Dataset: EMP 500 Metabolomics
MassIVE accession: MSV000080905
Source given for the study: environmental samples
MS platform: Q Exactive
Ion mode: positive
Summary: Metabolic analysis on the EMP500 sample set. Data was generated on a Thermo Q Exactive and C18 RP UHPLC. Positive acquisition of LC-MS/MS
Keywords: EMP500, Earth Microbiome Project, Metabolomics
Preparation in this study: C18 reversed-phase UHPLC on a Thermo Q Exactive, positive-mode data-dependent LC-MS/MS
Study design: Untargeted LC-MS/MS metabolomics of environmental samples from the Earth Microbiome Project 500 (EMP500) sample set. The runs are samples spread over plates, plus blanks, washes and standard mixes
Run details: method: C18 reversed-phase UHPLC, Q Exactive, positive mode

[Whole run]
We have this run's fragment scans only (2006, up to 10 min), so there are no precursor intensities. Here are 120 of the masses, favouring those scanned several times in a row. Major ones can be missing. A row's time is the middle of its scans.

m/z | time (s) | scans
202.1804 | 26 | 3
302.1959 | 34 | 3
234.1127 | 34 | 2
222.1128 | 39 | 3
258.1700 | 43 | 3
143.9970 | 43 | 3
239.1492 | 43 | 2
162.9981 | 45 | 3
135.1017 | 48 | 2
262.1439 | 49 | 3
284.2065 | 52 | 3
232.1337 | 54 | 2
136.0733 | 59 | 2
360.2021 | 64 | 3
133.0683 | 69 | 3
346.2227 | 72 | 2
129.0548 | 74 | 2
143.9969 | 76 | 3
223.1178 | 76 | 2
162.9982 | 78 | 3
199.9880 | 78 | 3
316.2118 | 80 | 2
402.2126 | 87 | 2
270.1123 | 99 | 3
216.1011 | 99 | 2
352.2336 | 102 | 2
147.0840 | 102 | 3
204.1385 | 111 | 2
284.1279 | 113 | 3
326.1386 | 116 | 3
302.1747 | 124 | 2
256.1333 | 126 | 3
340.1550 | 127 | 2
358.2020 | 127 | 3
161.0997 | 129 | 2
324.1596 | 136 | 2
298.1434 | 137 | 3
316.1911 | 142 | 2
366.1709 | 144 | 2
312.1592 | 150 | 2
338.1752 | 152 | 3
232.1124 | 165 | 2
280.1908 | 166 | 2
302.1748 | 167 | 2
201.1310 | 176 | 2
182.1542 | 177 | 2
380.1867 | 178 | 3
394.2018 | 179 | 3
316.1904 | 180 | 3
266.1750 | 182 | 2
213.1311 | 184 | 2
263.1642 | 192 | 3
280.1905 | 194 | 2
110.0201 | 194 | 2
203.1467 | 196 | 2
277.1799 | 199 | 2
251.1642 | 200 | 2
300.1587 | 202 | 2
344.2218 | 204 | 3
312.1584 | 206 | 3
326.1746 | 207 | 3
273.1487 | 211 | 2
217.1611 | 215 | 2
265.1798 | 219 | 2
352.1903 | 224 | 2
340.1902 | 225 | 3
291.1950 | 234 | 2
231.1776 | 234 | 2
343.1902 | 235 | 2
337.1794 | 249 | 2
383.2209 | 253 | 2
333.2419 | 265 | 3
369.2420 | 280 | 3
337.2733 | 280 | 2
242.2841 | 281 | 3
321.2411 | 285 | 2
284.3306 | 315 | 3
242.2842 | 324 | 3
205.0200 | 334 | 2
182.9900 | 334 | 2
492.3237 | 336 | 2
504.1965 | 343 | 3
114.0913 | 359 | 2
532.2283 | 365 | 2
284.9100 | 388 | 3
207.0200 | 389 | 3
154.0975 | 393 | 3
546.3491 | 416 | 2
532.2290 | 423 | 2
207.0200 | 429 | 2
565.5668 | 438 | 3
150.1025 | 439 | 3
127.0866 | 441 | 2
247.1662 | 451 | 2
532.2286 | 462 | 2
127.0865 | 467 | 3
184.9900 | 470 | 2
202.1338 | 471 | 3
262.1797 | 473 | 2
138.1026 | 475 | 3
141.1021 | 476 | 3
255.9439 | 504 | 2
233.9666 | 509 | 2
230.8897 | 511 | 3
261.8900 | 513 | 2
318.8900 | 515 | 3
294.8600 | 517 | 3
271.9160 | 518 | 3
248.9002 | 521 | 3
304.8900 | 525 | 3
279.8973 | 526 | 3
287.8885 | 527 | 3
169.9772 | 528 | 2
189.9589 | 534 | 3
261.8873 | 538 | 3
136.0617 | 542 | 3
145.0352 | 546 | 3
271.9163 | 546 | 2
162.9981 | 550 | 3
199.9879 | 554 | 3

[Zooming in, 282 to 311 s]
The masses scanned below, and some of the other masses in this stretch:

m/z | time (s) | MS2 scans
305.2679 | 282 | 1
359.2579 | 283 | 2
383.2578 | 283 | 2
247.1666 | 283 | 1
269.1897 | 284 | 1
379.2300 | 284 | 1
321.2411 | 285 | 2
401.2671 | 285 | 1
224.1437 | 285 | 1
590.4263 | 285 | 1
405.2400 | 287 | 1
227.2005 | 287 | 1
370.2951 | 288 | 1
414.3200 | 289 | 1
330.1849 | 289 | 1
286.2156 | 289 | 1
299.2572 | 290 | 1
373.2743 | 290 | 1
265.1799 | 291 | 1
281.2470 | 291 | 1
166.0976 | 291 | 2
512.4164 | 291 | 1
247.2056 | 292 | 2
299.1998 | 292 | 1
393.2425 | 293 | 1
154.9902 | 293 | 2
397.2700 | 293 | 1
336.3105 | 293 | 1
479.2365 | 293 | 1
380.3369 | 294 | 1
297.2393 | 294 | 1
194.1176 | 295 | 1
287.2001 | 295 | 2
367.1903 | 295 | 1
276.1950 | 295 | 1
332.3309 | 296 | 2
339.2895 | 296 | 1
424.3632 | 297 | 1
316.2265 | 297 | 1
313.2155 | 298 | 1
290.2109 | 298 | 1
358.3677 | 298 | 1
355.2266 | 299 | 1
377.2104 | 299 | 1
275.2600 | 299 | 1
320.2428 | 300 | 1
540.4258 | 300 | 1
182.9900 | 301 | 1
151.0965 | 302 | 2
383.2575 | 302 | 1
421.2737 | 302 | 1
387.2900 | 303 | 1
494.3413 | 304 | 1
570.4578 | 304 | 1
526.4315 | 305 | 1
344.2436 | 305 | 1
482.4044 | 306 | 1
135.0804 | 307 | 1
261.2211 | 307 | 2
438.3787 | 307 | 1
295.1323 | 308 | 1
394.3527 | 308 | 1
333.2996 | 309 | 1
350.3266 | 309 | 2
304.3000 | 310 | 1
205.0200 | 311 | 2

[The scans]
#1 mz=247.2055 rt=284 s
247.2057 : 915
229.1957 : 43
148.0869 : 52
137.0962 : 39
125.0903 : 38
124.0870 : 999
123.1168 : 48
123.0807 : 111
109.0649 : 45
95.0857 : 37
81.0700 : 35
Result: Ion formula C17H27O+; adduct and structure open.

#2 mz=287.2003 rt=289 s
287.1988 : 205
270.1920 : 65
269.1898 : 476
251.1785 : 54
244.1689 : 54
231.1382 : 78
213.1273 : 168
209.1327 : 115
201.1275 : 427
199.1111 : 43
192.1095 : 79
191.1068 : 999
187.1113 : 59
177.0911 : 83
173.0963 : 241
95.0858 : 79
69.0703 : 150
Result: Ion formula C19H27O2+; adduct and structure open. Confidence 1.00.
Annotated peaks: m/z 69.0703 C5H9+; m/z 95.0858 C7H11+; m/z 173.0963 C12H13O+; m/z 177.0911 C11H13O2+; m/z 187.1113 C13H15O+; m/z 191.1068 C12H15O2+; m/z 199.1111 C14H15O+; m/z 201.1275 C14H17O+; m/z 209.1327 C16H17+; m/z 213.1273 C15H17O+; m/z 231.1382 C15H19O2+; m/z 251.1785 C19H23+; m/z 269.1898 C19H25O+; m/z 287.1988 C19H27O2+ precursor

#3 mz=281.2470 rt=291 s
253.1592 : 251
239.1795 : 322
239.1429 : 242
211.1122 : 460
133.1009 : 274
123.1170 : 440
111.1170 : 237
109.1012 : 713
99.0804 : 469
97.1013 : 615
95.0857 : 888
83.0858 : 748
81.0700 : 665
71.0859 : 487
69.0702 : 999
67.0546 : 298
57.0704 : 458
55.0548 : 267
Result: Ion formula C18H33O2+; adduct and structure open. Confidence 1.00. Class: Fatty Acyls.
Annotated peaks: m/z 55.0548 C4H7+; m/z 57.0704 C4H9+; m/z 67.0546 C5H7+; m/z 69.0702 C5H9+; m/z 71.0859 C5H11+; m/z 81.0700 C6H9+; m/z 83.0858 C6H11+; m/z 95.0857 C7H11+; m/z 97.1013 C7H13+; m/z 99.0804 C6H11O+; m/z 109.1012 C8H13+; m/z 111.1170 C8H15+; m/z 123.1170 C9H15+; m/z 133.1009 C10H13+

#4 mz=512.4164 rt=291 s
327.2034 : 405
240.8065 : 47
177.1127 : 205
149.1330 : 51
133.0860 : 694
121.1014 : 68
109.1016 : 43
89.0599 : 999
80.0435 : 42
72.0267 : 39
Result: Ion C26H58NO8+, likely [M+NH4]+ of C26H54O8; structure open. Confidence 0.96. Class: Organooxygen compounds.
Annotated peaks: m/z 89.0599 C4H9O2+; m/z 109.1016 C8H13+; m/z 121.1014 C9H13+; m/z 133.0860 C6H13O3+; m/z 149.1330 C11H17+; m/z 177.1127 C8H17O4+; m/z 327.2034 C14H31O8+

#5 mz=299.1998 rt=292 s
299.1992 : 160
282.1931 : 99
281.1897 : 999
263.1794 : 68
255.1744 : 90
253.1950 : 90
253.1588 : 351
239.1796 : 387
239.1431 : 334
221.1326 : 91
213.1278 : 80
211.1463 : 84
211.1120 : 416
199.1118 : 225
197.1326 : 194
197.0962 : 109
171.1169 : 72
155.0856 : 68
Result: Ion formula C20H27O2+; adduct and structure open. Confidence 1.00.
Annotated peaks: m/z 155.0856 C12H11+; m/z 171.1169 C13H15+; m/z 197.0962 C14H13O+; m/z 197.1326 C15H17+; m/z 199.1118 C14H15O+; m/z 211.1120 C15H15O+; m/z 213.1278 C15H17O+; m/z 221.1326 C17H17+; m/z 239.1431 C17H19O+; m/z 239.1796 C18H23+; m/z 253.1588 C18H21O+; m/z 253.1950 C19H25+; m/z 255.1744 C18H23O+; m/z 263.1794 C20H23+; m/z 281.1897 C20H25O+; m/z 299.1992 C20H27O2+ precursor

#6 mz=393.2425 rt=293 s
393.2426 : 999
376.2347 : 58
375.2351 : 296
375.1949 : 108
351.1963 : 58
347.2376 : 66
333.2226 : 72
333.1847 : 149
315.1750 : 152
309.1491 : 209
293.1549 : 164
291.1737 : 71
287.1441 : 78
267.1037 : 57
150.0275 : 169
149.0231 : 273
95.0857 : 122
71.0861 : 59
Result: Tentative composition C26H33O3+. Confidence 0.81.
Annotated peaks: m/z 71.0861 C5H11+; m/z 95.0857 C7H11+; m/z 149.0231 C8H5O3+; m/z 291.1737 C21H23O+; m/z 293.1549 C20H21O2+; m/z 309.1491 C20H21O3+; m/z 315.1750 C23H23O+; m/z 333.1847 C23H25O2+; m/z 333.2226 C24H29O+; m/z 347.2376 C25H31O+; m/z 351.1963 C23H27O3+; m/z 393.2426 C26H33O3+ precursor

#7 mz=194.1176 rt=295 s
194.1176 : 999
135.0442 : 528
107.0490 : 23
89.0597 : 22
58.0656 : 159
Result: Ion C11H16NO2+, likely [M]+ of C11H16NO2; structure open. Confidence 0.88.
Annotated peaks: m/z 58.0656 C3H8N+; m/z 107.0490 C7H7O+; m/z 135.0442 C8H7O2+; m/z 194.1176 C11H16NO2+ precursor
Candidates for C11H16NO2 [M]+, with the chance of each: (4-carboxyphenyl)methyl-trimethylazanium, C[N+](C)(C)Cc1ccc(C(=O)O)cc1 (57%); (3-carboxyphenyl)methyl-trimethylazanium, C[N+](C)(C)Cc1cccc(C(=O)O)c1 (6%); none of these (37%)

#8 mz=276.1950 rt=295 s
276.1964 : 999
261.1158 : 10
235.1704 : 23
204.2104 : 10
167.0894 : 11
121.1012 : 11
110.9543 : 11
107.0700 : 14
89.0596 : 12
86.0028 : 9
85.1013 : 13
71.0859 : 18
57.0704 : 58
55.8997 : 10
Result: Tentative composition C17H26NO2+. Confidence 0.66.
Annotated peaks: m/z 57.0704 C4H9+; m/z 71.0859 C5H11+; m/z 85.1013 C6H13+; m/z 121.1012 C9H13+; m/z 235.1704 C15H23O2+; m/z 276.1964 C17H26NO2+ precursor

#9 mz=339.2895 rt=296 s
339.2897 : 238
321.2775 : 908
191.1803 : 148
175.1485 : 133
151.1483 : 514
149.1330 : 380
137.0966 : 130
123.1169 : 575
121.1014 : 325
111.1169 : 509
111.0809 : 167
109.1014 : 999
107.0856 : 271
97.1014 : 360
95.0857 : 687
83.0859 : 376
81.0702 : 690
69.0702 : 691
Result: Ion formula C21H39O3+; adduct and structure open. Confidence 1.00.
Annotated peaks: m/z 69.0702 C5H9+; m/z 81.0702 C6H9+; m/z 83.0859 C6H11+; m/z 95.0857 C7H11+; m/z 97.1014 C7H13+; m/z 107.0856 C8H11+; m/z 109.1014 C8H13+; m/z 111.0809 C7H11O+; m/z 111.1169 C8H15+; m/z 121.1014 C9H13+; m/z 123.1169 C9H15+; m/z 137.0966 C9H13O+; m/z 149.1330 C11H17+; m/z 151.1483 C11H19+; m/z 175.1485 C13H19+; m/z 191.1803 C14H23+; m/z 321.2775 C21H37O2+; m/z 339.2897 C21H39O3+ precursor

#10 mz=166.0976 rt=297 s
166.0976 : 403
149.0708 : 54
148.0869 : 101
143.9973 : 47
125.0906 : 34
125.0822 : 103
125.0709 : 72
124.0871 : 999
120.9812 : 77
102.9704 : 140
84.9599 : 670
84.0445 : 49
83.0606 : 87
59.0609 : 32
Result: Tentative composition C8H12N3O+. Confidence 0.68.
Annotated peaks: m/z 83.0606 C4H7N2+; m/z 84.0445 C4H6NO+; m/z 124.0871 C6H10N3+; m/z 125.0709 C6H9N2O+; m/z 148.0869 C8H10N3+; m/z 149.0708 C8H9N2O+; m/z 166.0976 C8H12N3O+ precursor
Candidates for C8H11N3O [M+H]+, with the chance of each: N-(4,6-dimethylpyrimidin-2-yl)acetamide, CC(=O)Nc1nc(C)cc(C)n1 (4%); 1-(4,6-dimethyl-1,3,5-triazin-2-yl)propan-2-one, CC(=O)Cc1nc(C)nc(C)n1 (3%); N-(2,6-dimethylpyrimidin-4-yl)acetamide, CC(=O)Nc1cc(C)nc(C)n1 (in silico) (3%); none of these (90%)

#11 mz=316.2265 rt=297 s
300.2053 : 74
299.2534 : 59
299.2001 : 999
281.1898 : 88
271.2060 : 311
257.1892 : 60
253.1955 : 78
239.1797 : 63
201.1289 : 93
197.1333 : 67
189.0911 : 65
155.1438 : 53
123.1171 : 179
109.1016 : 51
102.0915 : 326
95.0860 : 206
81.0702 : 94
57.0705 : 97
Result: Ion formula C20H30NO2+; adduct and structure open. Confidence 0.98.
Annotated peaks: m/z 57.0705 C4H9+; m/z 81.0702 C6H9+; m/z 95.0860 C7H11+; m/z 109.1016 C8H13+; m/z 123.1171 C9H15+; m/z 155.1438 C10H19O+; m/z 189.0911 C12H13O2+; m/z 197.1333 C15H17+; m/z 201.1289 C14H17O+; m/z 239.1797 C18H23+; m/z 253.1955 C19H25+; m/z 257.1892 C18H25O+; m/z 271.2060 C19H27O+; m/z 281.1898 C20H25O+; m/z 299.2001 C20H27O2+

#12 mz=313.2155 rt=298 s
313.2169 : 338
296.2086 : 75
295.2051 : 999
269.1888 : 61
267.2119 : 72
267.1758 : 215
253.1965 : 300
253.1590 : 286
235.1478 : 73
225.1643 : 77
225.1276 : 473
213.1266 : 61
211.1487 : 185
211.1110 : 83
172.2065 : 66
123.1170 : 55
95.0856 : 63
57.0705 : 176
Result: Ion formula C21H29O2+; adduct and structure open. Confidence 1.00.
Annotated peaks: m/z 57.0705 C4H9+; m/z 95.0856 C7H11+; m/z 123.1170 C9H15+; m/z 211.1110 C15H15O+; m/z 211.1487 C16H19+; m/z 213.1266 C15H17O+; m/z 225.1276 C16H17O+; m/z 225.1643 C17H21+; m/z 235.1478 C18H19+; m/z 253.1590 C18H21O+; m/z 253.1965 C19H25+; m/z 267.1758 C19H23O+; m/z 267.2119 C20H27+; m/z 269.1888 C19H25O+; m/z 295.2051 C21H27O+; m/z 313.2169 C21H29O2+ precursor

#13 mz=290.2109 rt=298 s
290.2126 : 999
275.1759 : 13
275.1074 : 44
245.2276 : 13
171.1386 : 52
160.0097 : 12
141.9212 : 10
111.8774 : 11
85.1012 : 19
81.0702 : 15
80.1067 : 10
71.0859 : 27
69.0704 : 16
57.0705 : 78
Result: Ion formula C18H28NO2+; adduct and structure open. Confidence 0.91.
Annotated peaks: m/z 57.0705 C4H9+; m/z 69.0704 C5H9+; m/z 71.0859 C5H11+; m/z 81.0702 C6H9+; m/z 85.1012 C6H13+; m/z 171.1386 C10H19O2+; m/z 290.2126 C18H28NO2+ precursor

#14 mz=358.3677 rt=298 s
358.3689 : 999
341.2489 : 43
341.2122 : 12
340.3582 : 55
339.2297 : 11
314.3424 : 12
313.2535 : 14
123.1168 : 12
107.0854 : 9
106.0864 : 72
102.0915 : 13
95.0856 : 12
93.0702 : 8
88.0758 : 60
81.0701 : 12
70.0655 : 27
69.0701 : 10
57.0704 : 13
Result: Ion formula C22H48NO2+; adduct and structure open. Confidence 1.00. Class: Fatty Acyls.
Annotated peaks: m/z 57.0704 C4H9+; m/z 69.0701 C5H9+; m/z 81.0701 C6H9+; m/z 93.0702 C7H9+; m/z 95.0856 C7H11+; m/z 107.0854 C8H11+; m/z 123.1168 C9H15+; m/z 314.3424 C20H44NO+; m/z 340.3582 C22H46NO+; m/z 358.3689 C22H48NO2+ precursor

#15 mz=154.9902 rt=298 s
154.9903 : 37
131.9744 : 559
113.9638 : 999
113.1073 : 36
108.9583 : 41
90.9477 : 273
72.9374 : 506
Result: Reads as inorganic or metal-containing ion. Confidence 0.80.

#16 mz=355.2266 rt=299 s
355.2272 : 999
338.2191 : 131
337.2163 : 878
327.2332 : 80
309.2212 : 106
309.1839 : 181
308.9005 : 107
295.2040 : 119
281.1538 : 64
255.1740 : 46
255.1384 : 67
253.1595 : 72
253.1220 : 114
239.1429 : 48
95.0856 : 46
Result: Ion formula C23H31O3+; adduct and structure open. Confidence 1.00.
Annotated peaks: m/z 95.0856 C7H11+; m/z 239.1429 C17H19O+; m/z 253.1220 C17H17O2+; m/z 253.1595 C18H21O+; m/z 255.1384 C17H19O2+; m/z 255.1740 C18H23O+; m/z 281.1538 C19H21O2+; m/z 309.1839 C21H25O2+; m/z 309.2212 C22H29O+; m/z 327.2332 C22H31O2+; m/z 337.2163 C23H29O2+; m/z 355.2272 C23H31O3+ precursor

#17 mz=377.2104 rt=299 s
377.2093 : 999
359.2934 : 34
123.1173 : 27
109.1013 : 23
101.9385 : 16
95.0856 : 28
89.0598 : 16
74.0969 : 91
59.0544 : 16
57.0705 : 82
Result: Small ions: 123.1173 C9H15+, 109.1013 C8H13+, 95.0856 C7H11+, 89.0598 C4H9O2+, 74.0969 C4H12N+, 57.0705 C4H9+.

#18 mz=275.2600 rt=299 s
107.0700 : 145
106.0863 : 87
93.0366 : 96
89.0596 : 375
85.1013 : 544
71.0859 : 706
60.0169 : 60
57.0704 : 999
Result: [M+H]+ of C16H34O3; probably 2-(2-dodecoxyethoxy)ethanol, CCCCCCCCCCCCOCCOCCO or a near isomer. Confidence 0.75. Class: Organooxygen compounds.
Annotated peaks: m/z 57.0704 C4H9+; m/z 71.0859 C5H11+; m/z 85.1013 C6H13+; m/z 107.0700 C4H11O3+

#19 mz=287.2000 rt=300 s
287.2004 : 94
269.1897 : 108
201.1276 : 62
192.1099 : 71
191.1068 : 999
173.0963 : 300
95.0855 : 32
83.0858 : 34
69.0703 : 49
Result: Ion formula C19H27O2+; adduct and structure open. Possibly formed in the source. Confidence 1.00.
Annotated peaks: m/z 69.0703 C5H9+; m/z 173.0963 C12H13O+; m/z 191.1068 C12H15O2+; m/z 201.1276 C14H17O+; m/z 269.1897 C19H25O+; m/z 287.2004 C19H27O2+ precursor

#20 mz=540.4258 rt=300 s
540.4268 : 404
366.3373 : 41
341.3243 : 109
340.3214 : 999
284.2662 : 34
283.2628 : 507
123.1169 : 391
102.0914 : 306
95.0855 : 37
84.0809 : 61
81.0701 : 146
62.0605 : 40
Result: Ion C31H58NO6+, likely [M+H]+ of C31H57NO6; structure open. Confidence 0.96. Class: Fatty Acyls.
Annotated peaks: m/z 81.0701 C6H9+; m/z 84.0809 C5H10N+; m/z 102.0914 C5H12NO+; m/z 123.1169 C9H15+; m/z 283.2628 C18H35O2+; m/z 340.3214 C21H42NO2+; m/z 366.3373 C23H44NO2+; m/z 540.4268 C31H58NO6+ precursor
Candidates for C31H57NO6 [M+H]+, with the chance of each: CCCCCCCCCCCCCCCC(=O)OCCN1C(C)(C)CC(OC(=O)CCC(=O)O)CC1(C)C (in silico) (23%); none of these (77%)

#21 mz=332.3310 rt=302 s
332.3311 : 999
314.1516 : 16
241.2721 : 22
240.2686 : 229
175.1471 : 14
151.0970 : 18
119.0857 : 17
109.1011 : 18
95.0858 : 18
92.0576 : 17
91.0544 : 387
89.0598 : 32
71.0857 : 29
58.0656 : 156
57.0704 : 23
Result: [M]+ of C23H42N; probably Benzyl-dimethyl-tetradecylammonium, CCCCCCCCCCCCCC[N+](C)(C)Cc1ccccc1 or a near isomer. Confidence 0.85. Class: Benzene and substituted derivatives.
Annotated peaks: m/z 57.0704 C4H9+; m/z 58.0656 C3H8N+; m/z 71.0857 C5H11+; m/z 91.0544 C7H7+; m/z 95.0858 C7H11+; m/z 109.1011 C8H13+; m/z 119.0857 C9H11+; m/z 240.2686 C16H34N+; m/z 332.3311 C23H42N+ precursor

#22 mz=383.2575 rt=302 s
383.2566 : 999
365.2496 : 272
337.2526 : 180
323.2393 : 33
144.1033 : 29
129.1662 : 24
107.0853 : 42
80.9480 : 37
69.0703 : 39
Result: Ion formula C25H35O3+; adduct and structure open. Confidence 1.00.
Annotated peaks: m/z 69.0703 C5H9+; m/z 107.0853 C8H11+; m/z 323.2393 C23H31O+; m/z 337.2526 C24H33O+; m/z 365.2496 C25H33O2+; m/z 383.2566 C25H35O3+ precursor

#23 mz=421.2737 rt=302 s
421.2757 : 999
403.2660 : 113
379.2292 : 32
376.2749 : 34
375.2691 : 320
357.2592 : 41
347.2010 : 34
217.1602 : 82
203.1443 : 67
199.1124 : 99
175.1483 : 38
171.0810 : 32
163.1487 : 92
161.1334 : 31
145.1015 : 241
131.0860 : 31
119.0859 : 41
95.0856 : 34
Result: Ion formula C28H37O3+; adduct and structure open. Confidence 0.98.
Annotated peaks: m/z 95.0856 C7H11+; m/z 119.0859 C9H11+; m/z 131.0860 C10H11+; m/z 145.1015 C11H13+; m/z 161.1334 C12H17+; m/z 163.1487 C12H19+; m/z 171.0810 C12H11O+; m/z 175.1483 C13H19+; m/z 199.1124 C14H15O+; m/z 203.1443 C14H19O+; m/z 217.1602 C15H21O+; m/z 347.2010 C24H27O2+; m/z 357.2592 C27H33+; m/z 375.2691 C27H35O+; m/z 379.2292 C25H31O3+; m/z 403.2660 C28H35O2+; m/z 421.2757 C28H37O3+ precursor

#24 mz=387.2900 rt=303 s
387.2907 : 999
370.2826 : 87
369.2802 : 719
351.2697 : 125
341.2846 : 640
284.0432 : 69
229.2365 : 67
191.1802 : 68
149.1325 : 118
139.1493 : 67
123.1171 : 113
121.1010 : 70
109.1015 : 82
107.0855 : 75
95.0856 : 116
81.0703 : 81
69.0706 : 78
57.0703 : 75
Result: Ion formula C25H39O3+; adduct and structure open. Confidence 0.98.
Annotated peaks: m/z 57.0703 C4H9+; m/z 69.0706 C5H9+; m/z 81.0703 C6H9+; m/z 95.0856 C7H11+; m/z 107.0855 C8H11+; m/z 109.1015 C8H13+; m/z 121.1010 C9H13+; m/z 123.1171 C9H15+; m/z 139.1493 C10H19+; m/z 149.1325 C11H17+; m/z 191.1802 C14H23+; m/z 341.2846 C24H37O+; m/z 351.2697 C25H35O+; m/z 369.2802 C25H37O2+; m/z 387.2907 C25H39O3+ precursor

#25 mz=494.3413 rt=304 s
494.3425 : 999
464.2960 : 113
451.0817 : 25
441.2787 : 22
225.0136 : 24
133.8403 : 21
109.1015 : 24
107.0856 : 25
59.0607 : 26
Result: Small ions: 109.1015 C8H13+, 107.0856 C8H11+, 59.0607 C2H7N2+.

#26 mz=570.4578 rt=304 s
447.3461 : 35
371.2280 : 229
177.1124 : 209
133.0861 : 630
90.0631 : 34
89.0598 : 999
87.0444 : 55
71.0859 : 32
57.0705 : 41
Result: Ion C29H64NO9+, likely [M+NH4]+ of C29H60O9; structure open. Confidence 0.96. Class: Organooxygen compounds.
Annotated peaks: m/z 57.0705 C4H9+; m/z 87.0444 C4H7O2+; m/z 89.0598 C4H9O2+; m/z 133.0861 C6H13O3+; m/z 177.1124 C8H17O4+; m/z 371.2280 C16H35O9+
Candidates for C29H60O9 [M+NH4]+, with the chance of each: CCCCCCCCCCCC(C)OCCOCCOCCOCCOCCOCCOCCOCCO (26%); CCCCCCCCCCCCCOCCOCCOCCOCCOCCOCCOCCOCCO (14%); CCCCCCCCCCC(CC)OCCOCCOCCOCCOCCOCCOCCOCCO (in silico) (4%); CCCCCCC(CCCCCC)OCCOCCOCCOCCOCCOCCOCCOCCO (in silico) (3%); none of these (53%)

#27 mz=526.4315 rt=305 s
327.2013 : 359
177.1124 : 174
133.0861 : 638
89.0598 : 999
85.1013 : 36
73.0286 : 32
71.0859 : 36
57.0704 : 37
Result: Ion C27H60NO8+, likely [M+NH4]+ of C27H56O8; structure open. Confidence 0.99. Class: Organooxygen compounds.
Annotated peaks: m/z 327.2013 C14H31O8+
Candidates for C27H56O8 [M+NH4]+, with the chance of each: CCCCCCCCCCCCCOCCOCCOCCOCCOCCOCCOCCO (19%); CCCCCCCCCCCC(C)OCCOCCOCCOCCOCCOCCOCCO (in silico) (10%); none of these (71%)

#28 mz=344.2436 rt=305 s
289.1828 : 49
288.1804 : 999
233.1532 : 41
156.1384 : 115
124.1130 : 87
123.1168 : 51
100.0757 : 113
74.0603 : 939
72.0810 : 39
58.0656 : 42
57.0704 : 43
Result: Ion C18H34NO5+, likely [M+H]+ of C18H33NO5; structure open. Confidence 0.99.
Annotated peaks: m/z 57.0704 C4H9+; m/z 58.0656 C3H8N+; m/z 74.0603 C3H8NO+; m/z 100.0757 C5H10NO+; m/z 123.1168 C9H15+; m/z 124.1130 C8H14N+; m/z 156.1384 C9H18NO+; m/z 233.1532 C15H21O2+; m/z 288.1804 C14H26NO5+

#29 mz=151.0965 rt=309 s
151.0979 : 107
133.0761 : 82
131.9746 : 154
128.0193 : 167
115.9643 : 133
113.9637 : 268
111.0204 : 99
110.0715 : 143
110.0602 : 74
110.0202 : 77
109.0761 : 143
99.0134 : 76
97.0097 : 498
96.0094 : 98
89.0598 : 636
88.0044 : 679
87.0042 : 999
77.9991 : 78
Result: Tentative composition C6H15O4+. Some main peaks are unassigned, so the spectrum may be mixed.

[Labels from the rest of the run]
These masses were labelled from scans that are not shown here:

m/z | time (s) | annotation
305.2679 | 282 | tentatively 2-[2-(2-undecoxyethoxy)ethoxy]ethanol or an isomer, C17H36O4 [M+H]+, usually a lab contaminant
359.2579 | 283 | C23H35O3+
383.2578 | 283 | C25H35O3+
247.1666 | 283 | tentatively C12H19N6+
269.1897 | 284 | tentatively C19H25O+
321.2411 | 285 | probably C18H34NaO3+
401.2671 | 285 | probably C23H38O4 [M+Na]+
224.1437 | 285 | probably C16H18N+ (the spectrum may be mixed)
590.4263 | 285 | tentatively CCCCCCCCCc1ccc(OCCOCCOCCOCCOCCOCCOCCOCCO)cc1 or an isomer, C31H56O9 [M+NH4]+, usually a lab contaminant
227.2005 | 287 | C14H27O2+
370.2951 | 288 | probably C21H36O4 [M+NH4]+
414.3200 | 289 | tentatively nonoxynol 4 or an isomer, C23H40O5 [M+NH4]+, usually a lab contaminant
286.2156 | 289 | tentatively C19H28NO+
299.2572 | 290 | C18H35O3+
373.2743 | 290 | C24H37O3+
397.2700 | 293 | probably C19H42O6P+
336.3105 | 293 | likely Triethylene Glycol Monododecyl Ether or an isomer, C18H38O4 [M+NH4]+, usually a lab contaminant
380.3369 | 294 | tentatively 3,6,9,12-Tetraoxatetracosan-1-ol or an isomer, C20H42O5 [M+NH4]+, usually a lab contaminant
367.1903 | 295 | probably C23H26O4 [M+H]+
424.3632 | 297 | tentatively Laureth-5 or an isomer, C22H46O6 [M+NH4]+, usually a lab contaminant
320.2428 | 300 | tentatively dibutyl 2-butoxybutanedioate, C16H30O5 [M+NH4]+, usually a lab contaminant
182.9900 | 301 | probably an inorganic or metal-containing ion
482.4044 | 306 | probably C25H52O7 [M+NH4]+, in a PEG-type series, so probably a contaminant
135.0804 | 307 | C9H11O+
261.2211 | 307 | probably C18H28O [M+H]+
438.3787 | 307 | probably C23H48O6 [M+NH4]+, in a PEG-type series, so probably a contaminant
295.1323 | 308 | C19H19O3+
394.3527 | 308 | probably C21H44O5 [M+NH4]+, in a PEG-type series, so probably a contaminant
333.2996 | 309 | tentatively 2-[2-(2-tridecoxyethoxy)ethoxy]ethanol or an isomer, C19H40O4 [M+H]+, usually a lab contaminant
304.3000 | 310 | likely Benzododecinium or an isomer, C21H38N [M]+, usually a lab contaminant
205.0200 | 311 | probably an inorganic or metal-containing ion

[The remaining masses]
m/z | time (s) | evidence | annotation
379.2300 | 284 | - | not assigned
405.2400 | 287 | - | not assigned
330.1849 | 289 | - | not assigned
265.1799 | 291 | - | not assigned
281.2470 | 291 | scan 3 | C18H33O2+
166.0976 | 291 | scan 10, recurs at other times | tentatively C8H12N3O+ (perhaps background, or a peak's tail)
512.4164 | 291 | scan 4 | probably C26H54O8 [M+NH4]+, in a PEG-type series, so probably a contaminant
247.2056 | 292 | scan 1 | probably C17H27O+
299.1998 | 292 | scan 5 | C20H27O2+
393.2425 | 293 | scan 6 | tentatively C26H33O3+
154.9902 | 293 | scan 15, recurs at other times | probably an inorganic or metal-containing ion (perhaps background, or a peak's tail)
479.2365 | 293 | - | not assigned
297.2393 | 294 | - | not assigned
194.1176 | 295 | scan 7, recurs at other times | probably C11H16NO2 [M]+ (perhaps background, or a peak's tail)
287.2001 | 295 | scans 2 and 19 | C19H27O2+
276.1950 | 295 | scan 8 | tentatively C17H26NO2+
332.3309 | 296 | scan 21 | likely Benzyl-dimethyl-tetradecylammonium or an isomer, C23H42N [M]+, usually a lab contaminant
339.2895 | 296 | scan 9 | C21H39O3+
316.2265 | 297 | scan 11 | C20H30NO2+
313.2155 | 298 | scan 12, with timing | C21H29O2+, though it may just be [M+K]+ of the molecule that gives 275.2600 (likely 2-(2-dodecoxyethoxy)ethanol or an isomer), usually a lab contaminant
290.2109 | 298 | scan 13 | C18H28NO2+
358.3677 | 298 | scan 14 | C22H48NO2+
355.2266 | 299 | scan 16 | C23H31O3+
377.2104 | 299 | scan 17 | not assigned
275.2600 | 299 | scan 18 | likely 2-(2-dodecoxyethoxy)ethanol or an isomer, C16H34O3 [M+H]+, usually a lab contaminant
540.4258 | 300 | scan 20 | probably C31H57NO6 [M+H]+
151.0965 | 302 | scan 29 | tentatively C6H15O4+ (the spectrum may be mixed)
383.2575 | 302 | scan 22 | C25H35O3+
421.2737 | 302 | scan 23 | C28H37O3+
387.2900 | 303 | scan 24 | C25H39O3+
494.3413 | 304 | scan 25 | not assigned
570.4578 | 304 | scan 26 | probably C29H60O9 [M+NH4]+, in a PEG-type series, so probably a contaminant
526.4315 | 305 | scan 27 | probably C27H56O8 [M+NH4]+, in a PEG-type series, so probably a contaminant
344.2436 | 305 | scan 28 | probably C18H33NO5 [M+H]+
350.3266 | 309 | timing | probably [M+NH4]+ of the molecule that gives 333.2996 (tentatively 2-[2-(2-tridecoxyethoxy)ethoxy]ethanol or an isomer), usually a lab contaminant

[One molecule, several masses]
- At 309 s, 2 masses probably come from one molecule, tentatively 2-[2-(2-tridecoxyethoxy)ethoxy]ethanol or an isomer (C19H40O4), usually a lab contaminant: 333.2996 [M+H]+ and 350.3266 [M+NH4]+.